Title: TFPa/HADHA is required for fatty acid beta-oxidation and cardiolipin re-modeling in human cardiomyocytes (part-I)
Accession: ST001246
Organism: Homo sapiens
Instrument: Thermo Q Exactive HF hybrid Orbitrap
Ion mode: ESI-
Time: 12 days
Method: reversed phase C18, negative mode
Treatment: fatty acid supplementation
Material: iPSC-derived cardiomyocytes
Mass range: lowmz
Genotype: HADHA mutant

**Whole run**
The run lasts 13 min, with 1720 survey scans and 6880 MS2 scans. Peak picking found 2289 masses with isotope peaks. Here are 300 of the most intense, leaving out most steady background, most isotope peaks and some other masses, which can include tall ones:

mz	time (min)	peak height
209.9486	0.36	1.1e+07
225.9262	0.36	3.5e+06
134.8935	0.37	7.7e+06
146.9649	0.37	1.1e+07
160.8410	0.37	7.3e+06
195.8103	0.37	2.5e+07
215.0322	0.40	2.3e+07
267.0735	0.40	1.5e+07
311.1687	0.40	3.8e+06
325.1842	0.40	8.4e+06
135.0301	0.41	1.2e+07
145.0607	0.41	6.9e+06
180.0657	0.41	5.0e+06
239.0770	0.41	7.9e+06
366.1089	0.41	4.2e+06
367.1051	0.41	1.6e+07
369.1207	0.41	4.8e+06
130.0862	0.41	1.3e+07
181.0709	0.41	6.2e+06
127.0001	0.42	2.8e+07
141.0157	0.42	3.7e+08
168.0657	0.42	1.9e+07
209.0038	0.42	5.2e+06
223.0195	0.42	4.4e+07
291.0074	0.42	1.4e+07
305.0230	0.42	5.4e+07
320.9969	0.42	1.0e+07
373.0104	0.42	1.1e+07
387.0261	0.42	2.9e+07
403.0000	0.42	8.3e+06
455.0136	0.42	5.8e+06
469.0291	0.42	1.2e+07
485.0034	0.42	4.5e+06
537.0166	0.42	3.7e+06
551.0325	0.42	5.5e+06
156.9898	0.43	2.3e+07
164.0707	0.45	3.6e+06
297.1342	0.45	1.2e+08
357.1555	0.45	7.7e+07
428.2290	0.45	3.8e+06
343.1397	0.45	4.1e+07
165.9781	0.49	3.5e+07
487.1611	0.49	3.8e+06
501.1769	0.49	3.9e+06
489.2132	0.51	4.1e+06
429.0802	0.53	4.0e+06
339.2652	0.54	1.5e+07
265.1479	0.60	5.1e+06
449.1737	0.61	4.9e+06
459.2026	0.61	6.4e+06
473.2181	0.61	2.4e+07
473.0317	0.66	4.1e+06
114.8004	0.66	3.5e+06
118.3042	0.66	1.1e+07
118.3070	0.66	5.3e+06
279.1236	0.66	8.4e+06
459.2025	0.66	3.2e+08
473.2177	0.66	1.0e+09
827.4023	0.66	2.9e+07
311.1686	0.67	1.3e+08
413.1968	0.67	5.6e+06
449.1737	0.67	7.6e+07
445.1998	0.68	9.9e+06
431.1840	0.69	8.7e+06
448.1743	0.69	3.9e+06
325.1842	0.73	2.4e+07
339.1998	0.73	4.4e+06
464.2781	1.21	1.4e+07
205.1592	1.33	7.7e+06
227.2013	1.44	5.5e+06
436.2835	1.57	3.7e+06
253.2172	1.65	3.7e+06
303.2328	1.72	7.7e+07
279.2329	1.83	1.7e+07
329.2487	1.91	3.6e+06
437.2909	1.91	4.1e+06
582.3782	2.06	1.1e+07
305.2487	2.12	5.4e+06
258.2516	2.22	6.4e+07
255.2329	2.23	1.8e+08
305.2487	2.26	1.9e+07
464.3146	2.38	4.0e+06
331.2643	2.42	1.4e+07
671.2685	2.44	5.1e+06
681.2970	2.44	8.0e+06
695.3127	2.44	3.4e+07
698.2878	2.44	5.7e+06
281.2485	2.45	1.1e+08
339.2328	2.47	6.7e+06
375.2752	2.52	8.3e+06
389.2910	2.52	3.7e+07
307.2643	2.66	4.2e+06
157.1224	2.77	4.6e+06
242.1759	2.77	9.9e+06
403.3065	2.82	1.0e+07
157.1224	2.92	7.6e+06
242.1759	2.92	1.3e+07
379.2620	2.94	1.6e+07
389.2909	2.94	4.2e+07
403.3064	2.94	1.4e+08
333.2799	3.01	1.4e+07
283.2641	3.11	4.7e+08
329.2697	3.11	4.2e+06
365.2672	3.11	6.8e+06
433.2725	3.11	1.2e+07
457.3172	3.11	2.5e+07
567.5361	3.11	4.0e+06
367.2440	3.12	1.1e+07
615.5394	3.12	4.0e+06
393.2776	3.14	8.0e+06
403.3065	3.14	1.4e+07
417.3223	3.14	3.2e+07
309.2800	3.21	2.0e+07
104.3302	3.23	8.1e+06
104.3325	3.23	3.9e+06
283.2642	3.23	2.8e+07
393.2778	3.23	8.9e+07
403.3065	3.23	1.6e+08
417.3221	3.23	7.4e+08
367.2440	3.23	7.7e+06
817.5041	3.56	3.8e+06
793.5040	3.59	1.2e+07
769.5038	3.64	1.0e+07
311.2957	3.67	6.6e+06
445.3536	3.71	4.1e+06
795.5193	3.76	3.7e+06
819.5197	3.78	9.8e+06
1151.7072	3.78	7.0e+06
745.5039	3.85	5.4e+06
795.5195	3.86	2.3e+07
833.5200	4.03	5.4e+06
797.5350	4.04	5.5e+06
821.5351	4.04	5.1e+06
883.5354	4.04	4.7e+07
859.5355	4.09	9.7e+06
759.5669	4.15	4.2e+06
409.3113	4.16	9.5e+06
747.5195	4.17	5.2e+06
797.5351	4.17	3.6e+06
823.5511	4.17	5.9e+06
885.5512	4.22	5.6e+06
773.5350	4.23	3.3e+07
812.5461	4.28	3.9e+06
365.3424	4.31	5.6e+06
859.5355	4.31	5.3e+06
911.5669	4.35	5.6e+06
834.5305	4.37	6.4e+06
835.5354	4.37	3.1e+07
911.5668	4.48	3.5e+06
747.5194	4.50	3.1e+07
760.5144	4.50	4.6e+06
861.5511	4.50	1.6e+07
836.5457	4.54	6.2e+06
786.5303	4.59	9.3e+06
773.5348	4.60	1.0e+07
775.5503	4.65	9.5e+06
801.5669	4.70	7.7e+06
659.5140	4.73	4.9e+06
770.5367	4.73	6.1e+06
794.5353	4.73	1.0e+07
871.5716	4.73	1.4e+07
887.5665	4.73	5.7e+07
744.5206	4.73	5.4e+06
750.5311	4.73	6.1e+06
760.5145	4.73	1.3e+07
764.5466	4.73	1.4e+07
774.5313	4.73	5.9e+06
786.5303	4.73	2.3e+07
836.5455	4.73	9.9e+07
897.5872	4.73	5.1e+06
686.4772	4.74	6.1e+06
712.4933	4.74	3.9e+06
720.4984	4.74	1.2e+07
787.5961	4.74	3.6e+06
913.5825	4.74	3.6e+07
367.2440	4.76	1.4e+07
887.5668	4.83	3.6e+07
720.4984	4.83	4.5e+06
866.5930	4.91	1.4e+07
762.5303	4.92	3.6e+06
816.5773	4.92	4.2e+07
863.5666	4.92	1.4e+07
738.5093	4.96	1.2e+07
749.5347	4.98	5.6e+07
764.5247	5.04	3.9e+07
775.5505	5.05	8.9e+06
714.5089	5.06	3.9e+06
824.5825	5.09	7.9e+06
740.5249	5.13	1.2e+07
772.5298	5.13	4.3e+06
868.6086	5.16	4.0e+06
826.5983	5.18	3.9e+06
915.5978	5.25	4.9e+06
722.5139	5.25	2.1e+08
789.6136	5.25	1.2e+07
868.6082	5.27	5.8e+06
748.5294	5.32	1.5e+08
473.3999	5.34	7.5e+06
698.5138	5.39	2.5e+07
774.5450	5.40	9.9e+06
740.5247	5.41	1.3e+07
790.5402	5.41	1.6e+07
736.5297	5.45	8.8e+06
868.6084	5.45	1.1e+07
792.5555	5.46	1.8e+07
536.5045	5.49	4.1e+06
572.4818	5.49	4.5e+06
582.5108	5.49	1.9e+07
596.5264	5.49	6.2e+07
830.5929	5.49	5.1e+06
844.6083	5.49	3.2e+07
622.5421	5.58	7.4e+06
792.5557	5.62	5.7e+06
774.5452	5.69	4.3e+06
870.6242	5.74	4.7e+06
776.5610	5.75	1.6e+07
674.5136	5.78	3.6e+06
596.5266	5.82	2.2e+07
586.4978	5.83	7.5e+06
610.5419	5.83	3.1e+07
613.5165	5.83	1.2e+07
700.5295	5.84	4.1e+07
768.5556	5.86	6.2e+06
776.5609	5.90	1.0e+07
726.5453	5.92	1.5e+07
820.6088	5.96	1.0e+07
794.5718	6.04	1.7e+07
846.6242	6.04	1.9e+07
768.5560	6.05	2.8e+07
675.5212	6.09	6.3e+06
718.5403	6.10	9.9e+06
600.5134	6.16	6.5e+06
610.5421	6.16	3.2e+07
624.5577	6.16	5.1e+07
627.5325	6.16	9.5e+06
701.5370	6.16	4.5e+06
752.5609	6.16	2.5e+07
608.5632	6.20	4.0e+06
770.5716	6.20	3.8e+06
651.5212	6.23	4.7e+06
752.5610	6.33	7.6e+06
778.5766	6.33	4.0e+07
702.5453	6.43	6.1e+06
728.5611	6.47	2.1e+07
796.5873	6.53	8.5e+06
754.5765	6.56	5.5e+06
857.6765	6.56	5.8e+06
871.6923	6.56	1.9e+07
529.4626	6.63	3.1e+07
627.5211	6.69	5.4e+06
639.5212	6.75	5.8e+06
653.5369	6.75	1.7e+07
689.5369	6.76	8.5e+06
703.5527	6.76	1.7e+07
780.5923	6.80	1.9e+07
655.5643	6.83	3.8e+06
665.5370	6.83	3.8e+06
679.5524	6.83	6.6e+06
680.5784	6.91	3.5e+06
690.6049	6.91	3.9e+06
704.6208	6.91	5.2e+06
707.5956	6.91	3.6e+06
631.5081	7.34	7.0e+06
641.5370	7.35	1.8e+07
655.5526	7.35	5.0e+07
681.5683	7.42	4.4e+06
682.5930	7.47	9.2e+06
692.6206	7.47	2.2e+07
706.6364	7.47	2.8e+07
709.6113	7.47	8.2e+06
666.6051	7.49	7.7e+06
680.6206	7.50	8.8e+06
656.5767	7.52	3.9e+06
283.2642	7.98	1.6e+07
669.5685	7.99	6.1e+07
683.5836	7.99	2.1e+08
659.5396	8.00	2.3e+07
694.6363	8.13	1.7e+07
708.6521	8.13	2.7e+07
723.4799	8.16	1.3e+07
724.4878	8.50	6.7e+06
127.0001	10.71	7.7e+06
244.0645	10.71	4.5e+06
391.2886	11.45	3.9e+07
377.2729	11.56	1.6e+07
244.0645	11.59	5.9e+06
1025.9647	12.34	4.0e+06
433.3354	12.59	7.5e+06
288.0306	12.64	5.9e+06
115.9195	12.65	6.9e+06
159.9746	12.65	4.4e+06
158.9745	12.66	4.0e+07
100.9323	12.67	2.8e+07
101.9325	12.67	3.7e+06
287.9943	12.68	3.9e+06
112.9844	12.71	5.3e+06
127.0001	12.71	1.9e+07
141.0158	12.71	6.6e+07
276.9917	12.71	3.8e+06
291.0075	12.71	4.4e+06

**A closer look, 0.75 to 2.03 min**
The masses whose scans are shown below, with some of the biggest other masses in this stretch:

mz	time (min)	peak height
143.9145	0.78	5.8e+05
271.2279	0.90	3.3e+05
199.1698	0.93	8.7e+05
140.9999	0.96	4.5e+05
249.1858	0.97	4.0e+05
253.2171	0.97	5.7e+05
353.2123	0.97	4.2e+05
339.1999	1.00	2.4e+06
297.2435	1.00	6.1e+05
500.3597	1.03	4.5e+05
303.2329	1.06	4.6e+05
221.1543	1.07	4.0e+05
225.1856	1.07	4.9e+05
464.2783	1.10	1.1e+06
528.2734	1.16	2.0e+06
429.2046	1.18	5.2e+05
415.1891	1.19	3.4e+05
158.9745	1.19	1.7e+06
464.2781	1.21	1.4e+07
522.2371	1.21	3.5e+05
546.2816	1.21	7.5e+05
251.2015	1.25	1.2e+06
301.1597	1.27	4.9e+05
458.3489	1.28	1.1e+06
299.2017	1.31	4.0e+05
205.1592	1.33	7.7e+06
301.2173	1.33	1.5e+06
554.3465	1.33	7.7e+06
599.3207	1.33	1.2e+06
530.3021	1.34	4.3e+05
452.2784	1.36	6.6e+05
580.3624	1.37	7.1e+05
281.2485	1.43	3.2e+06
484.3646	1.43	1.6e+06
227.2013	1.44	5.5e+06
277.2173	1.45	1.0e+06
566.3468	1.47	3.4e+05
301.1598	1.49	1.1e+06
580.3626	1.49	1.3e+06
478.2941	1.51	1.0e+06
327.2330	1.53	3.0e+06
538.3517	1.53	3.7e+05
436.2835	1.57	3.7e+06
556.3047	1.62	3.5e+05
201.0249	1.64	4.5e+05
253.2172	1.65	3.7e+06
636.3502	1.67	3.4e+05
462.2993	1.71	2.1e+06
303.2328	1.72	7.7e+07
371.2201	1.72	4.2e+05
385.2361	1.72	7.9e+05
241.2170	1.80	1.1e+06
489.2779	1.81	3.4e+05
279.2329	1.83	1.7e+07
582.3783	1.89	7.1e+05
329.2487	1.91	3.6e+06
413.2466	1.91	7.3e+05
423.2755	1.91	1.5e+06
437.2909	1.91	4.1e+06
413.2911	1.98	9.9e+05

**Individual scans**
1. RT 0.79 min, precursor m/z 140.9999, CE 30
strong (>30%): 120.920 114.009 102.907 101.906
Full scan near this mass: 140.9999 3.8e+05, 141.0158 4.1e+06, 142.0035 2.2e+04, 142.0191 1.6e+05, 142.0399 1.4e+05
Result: Likely inorganic or metal-containing ion. (p = 0.65) The spectrum may be mixed.

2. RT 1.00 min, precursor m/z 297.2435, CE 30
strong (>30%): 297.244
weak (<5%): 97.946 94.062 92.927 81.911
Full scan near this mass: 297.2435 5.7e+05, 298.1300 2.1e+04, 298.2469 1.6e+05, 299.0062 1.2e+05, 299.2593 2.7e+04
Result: The ion is C18H33O3-. A better scan would help confirm this.

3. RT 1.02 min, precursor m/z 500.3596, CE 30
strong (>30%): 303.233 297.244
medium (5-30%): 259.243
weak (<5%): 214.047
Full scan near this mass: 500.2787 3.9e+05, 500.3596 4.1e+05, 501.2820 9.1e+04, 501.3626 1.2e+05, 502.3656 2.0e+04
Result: Best ion formula, uncertain: C27H50NO7-. A better scan would help confirm this. Some main peaks are unassigned, so the spectrum may be mixed.

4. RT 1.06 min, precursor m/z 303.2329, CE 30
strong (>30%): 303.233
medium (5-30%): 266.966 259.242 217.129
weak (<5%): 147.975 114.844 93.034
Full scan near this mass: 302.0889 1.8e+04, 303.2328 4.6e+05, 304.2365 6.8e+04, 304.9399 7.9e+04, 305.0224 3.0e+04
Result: Neutral losses: CO2 to 259.242.

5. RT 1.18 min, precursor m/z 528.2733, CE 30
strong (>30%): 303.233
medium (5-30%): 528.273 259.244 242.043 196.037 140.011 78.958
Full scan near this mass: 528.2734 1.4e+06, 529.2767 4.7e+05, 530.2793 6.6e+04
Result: Likely formula C26H44NO8P ([M-H]-, ion C26H43NO8P-). (p = 0.87). Likely class: Glycerophospholipids.
Peak formulas, by exact mass:
528.273: C26H43NO8P- (precursor)
303.233: C20H31O2-
259.244: C19H31-
242.043: C6H13NO7P-
196.037: C5H11NO5P-
140.011: C2H7NO4P-
Ranked candidates for C26H44NO8P [M-H]-:
CCCCCC=CCC=CCC=CCC=CCCCC(=O)OC(COC=O)COP(=O)(O)OCCN (in silico) 0.12
CCCCCC=CCC=CCC=CCC=CCCCC(=O)OCC(COP(=O)(O)OCCN)OC=O (in silico) 0.06
something else 0.82

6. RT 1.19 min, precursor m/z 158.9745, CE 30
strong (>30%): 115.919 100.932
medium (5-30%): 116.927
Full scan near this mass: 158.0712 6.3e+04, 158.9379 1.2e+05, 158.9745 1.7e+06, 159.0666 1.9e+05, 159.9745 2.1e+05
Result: Likely inorganic or metal-containing ion. (p = 0.80)

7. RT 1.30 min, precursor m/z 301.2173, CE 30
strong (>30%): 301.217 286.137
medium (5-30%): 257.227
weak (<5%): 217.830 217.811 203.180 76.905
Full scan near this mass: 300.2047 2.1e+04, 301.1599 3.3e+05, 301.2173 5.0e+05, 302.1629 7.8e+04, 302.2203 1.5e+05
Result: The ion is C20H29O2-. A better scan would help confirm this.

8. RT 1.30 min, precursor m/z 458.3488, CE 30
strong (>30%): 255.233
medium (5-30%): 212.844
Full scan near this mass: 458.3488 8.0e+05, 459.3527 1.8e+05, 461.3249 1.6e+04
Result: Best ion formula, uncertain: C25H48NO6-. (p = 0.77).
Peak formulas, by exact mass:
255.233: C16H31O2-

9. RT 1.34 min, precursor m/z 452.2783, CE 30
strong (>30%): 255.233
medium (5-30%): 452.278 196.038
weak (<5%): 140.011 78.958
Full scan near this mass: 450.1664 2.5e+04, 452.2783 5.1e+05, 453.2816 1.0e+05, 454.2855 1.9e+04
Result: Level 3: LPE 16:0 | C21H44NO7P | [M-H]-. Branching and the place of the chain on the backbone are not determined.
Peak formulas, by exact mass:
452.278: C21H43NO7P- (precursor)
255.233: C16H31O2-
196.038: C5H11NO5P-

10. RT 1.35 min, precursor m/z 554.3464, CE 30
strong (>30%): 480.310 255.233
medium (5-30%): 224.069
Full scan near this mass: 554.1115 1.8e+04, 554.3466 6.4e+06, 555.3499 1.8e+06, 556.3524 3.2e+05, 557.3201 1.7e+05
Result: Probably LPC 16:0, C24H50NO7P, as [M+CH3COO]-. (p = 0.75).
Peak formulas, by exact mass:
480.310: C23H47NO7P- loss of C3H6O2
255.233: C16H31O2-
224.069: C7H15NO5P-

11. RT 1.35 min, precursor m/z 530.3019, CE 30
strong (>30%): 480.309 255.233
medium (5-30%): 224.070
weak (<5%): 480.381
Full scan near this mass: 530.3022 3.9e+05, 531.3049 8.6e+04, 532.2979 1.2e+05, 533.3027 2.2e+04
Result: Appears at about the same time as scan 10, and the two masses fit one molecule, C24H50NO7P, as [M+CH3COO]- there and [M+Cl]- here. Probably LPC 16:0, C24H50NO7P, as [M+Cl]-. (p = 0.84).
Peak formulas, by exact mass:
255.233: C16H31O2-

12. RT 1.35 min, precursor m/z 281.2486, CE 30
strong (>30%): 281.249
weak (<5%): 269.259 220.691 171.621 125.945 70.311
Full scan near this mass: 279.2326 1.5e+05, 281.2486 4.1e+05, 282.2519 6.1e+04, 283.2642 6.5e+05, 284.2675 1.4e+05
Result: Best ion formula, uncertain: C18H33O2-. Possibly formed in the source.

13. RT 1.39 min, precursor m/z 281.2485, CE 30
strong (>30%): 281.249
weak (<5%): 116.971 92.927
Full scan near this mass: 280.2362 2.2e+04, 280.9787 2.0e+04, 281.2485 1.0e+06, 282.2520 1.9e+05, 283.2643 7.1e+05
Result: Likely inorganic or metal-containing ion. A better scan would help confirm this. (p = 0.78)

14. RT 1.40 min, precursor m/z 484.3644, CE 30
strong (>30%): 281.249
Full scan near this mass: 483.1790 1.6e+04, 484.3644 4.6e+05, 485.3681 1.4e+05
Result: Best ion formula, uncertain: C27H50NO6-. (p = 0.74).
Peak formulas, by exact mass:
281.249: C18H33O2-

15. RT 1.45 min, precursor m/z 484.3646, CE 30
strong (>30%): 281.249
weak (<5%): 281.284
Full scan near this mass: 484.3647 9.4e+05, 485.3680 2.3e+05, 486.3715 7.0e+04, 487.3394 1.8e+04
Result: The ion is C27H50NO6-. (p = 0.93).
Peak formulas, by exact mass:
281.249: C18H33O2-

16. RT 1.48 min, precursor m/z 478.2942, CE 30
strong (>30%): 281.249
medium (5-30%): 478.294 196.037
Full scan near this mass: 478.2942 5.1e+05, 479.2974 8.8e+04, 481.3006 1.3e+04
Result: lysophosphatidylethanolamine; LPE 18:1; C23H46NO7P; [M-H]-.
Peak formulas, by exact mass:
478.294: C23H45NO7P- (precursor)
281.249: C18H33O2-
196.037: C5H11NO5P-

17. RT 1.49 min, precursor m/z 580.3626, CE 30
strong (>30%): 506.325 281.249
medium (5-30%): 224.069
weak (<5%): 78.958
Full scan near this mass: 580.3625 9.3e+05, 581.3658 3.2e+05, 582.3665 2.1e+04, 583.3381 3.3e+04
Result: The ion is C28H55NO9P-. (p = 1.00). Likely class: Glycerophospholipids.
Peak formulas, by exact mass:
506.325: C25H49NO7P- loss of C3H6O2
281.249: C18H33O2-
224.069: C7H15NO5P-

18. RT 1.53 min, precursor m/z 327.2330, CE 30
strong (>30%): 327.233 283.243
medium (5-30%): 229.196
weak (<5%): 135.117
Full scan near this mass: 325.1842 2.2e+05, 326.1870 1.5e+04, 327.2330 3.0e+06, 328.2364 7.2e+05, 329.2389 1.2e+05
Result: Tentatively the lipid FA 22:6 (C22H32O2, [M-H]-). (p = 0.51).
Peak formulas, by exact mass:
327.233: C22H31O2- (precursor)
283.243: C21H31- loss of CO2
229.196: C17H25- loss of C5H6O2

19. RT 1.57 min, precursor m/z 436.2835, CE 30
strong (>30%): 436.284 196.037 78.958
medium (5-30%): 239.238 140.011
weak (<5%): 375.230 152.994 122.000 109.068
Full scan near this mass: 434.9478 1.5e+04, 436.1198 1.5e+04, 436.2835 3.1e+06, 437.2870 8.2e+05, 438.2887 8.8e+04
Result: The ion is C21H43NO6P-. (p = 1.00). Likely class: Glycerophospholipids.
Peak formulas, by exact mass:
436.284: C21H43NO6P- (precursor)
375.230: C19H36O5P- loss of C2H7NO
239.238: C16H31O-
196.037: C5H11NO5P-
122.000: C2H5NO3P-

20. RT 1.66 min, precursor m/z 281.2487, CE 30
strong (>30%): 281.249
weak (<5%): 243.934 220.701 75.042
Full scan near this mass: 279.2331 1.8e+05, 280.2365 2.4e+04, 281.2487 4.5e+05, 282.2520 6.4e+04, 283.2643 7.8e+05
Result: Best ion formula, uncertain: C18H33O2-. Possibly formed in the source.

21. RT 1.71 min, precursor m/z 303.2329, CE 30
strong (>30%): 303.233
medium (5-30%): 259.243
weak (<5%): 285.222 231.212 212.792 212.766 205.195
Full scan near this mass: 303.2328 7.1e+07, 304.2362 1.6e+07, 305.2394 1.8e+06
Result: Likely formula C20H32O2 ([M-H]-, ion C20H31O2-). (p = 0.95). Likely class: Fatty Acyls.
Peak formulas, by exact mass:
303.233: C20H31O2- (precursor)
285.222: C20H29O- loss of H2O
259.243: C19H31- loss of CO2
231.212: C17H27- loss of C3H4O2
205.195: C15H25- loss of C5H6O2

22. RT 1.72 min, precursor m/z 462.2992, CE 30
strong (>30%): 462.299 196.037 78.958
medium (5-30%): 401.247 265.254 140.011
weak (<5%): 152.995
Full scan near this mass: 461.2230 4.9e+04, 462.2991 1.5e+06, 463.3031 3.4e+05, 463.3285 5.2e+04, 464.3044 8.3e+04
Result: The ion is C23H45NO6P-. (p = 1.00). Likely class: Glycerophospholipids.
Peak formulas, by exact mass:
462.299: C23H45NO6P- (precursor)
401.247: C21H38O5P- loss of C2H7NO
265.254: C18H33O-
196.037: C5H11NO5P-

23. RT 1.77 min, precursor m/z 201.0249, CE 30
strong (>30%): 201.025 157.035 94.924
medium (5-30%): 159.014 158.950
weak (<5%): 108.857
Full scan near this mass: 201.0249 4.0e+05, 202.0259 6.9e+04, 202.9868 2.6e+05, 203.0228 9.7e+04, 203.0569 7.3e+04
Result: Neutral losses: C2H2O to 159.014, CO2 to 157.035.

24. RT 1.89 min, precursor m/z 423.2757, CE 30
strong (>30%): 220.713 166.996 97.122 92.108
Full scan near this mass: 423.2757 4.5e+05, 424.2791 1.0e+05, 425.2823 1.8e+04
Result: The ion is C24H39O6-. A better scan would help confirm this. Some main peaks are unassigned, so the spectrum may be mixed.

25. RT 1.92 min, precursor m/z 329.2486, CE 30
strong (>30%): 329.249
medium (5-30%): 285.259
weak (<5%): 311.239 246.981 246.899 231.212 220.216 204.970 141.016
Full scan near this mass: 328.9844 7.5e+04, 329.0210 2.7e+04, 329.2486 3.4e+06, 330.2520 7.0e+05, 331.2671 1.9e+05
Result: Likely formula C22H34O2 ([M-H]-, ion C22H33O2-). (p = 0.79). Likely class: Fatty Acyls.
Peak formulas, by exact mass:
329.249: C22H33O2- (precursor)
311.239: C22H31O- loss of H2O
285.259: C21H33- loss of CO2
231.212: C17H27- loss of C5H6O2

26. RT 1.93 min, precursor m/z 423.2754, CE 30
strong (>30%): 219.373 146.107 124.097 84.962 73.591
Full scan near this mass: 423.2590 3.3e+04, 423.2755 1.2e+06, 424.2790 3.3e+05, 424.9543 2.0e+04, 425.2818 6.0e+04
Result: Best ion formula, uncertain: C24H39O6-. Some main peaks are unassigned, so the spectrum may be mixed.

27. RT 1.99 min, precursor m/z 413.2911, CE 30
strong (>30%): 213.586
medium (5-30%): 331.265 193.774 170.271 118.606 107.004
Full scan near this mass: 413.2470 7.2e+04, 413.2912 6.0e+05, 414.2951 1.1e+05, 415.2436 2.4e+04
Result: Best ion formula, uncertain: C23H41O6-. Some main peaks are unassigned, so the spectrum may be mixed.

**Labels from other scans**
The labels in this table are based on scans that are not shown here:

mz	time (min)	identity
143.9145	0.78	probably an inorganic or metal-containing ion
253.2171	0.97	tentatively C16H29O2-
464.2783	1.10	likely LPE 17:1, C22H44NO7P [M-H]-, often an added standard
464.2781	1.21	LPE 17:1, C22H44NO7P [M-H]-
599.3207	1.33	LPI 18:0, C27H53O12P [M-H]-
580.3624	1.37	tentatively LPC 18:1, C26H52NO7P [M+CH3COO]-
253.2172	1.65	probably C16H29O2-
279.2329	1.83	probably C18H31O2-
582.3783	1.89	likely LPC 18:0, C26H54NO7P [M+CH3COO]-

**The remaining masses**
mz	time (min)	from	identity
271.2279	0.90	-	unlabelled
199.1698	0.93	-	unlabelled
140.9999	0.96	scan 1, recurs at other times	probably an inorganic or metal-containing ion (perhaps background, or a peak's tail)
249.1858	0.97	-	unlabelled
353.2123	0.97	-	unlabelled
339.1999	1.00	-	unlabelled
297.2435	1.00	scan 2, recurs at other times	probably C18H33O3- (perhaps background, or a peak's tail)
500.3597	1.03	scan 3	tentatively C27H50NO7- (the spectrum may be mixed)
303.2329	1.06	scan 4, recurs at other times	unlabelled (perhaps background, or a peak's tail)
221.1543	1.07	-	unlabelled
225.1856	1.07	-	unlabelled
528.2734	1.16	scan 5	probably C26H44NO8P [M-H]-
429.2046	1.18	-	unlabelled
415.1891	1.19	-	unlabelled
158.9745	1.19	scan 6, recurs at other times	probably an inorganic or metal-containing ion (perhaps background, or a peak's tail)
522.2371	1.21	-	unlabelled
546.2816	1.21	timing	probably [M-H+CH3COONa]- of the molecule that gives 464.2781 (LPE 17:1)
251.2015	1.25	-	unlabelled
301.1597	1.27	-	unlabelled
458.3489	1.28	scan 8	tentatively C25H48NO6-
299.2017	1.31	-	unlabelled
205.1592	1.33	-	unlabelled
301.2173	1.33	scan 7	probably C20H29O2-
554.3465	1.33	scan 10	likely LPC 16:0, C24H50NO7P [M+CH3COO]-
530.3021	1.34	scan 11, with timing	probably [M+Cl]- of the molecule that gives 554.3465 (likely LPC 16:0)
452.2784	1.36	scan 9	LPE 16:0, C21H44NO7P [M-H]-
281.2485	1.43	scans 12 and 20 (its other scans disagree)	tentatively C18H33O2-
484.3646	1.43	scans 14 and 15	tentatively C27H50NO6-
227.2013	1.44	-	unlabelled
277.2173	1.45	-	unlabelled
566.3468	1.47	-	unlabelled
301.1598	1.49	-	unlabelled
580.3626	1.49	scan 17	C28H55NO9P-
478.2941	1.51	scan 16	LPE 18:1, C23H46NO7P [M-H]-
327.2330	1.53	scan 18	tentatively FA 22:6, C22H32O2 [M-H]-
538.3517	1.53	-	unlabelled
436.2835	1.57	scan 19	C21H43NO6P-
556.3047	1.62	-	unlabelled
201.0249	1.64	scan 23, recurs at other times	unlabelled (perhaps background, or a peak's tail)
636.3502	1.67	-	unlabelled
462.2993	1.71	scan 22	C23H45NO6P-
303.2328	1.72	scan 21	probably C20H32O2 [M-H]-
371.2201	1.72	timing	probably [M-H+HCOONa]- of the molecule that gives 303.2328 (C20H32O2)
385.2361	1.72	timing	probably [M-H+CH3COONa]- of the molecule that gives 303.2328 (C20H32O2)
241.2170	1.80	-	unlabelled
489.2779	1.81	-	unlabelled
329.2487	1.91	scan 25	probably C22H34O2 [M-H]-
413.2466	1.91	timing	probably [M+Cl]- of the molecule that gives 423.2755 (C23H38O4)
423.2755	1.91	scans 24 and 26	probably C24H39O6- (the spectrum may be mixed), which with 437.2909 and 413.2466 fits [M+HCOO]- of C23H38O4
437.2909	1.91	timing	probably [M+CH3COO]- of the molecule that gives 423.2755 (C23H38O4)
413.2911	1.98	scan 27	tentatively C23H41O6- (the spectrum may be mixed)

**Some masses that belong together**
- At 1.21 min, 2 masses probably come from one molecule, LPE 17:1 (C22H44NO7P): 464.2781 [M-H]- and 546.2816 [M-H+CH3COONa]-.
- At 1.33 min, 2 masses probably come from one molecule, likely LPC 16:0 (C24H50NO7P): 554.3465 [M+CH3COO]- and 530.3021 [M+Cl]-.
- At 1.72 min, 3 masses probably come from one molecule, C20H32O2: 303.2328 [M-H]-, 371.2201 [M-H+HCOONa]- and 385.2361 [M-H+CH3COONa]-.
- At 1.91 min, 3 masses probably come from one molecule, C23H38O4: 423.2755 [M+HCOO]-, 437.2909 [M+CH3COO]- and 413.2466 [M+Cl]-.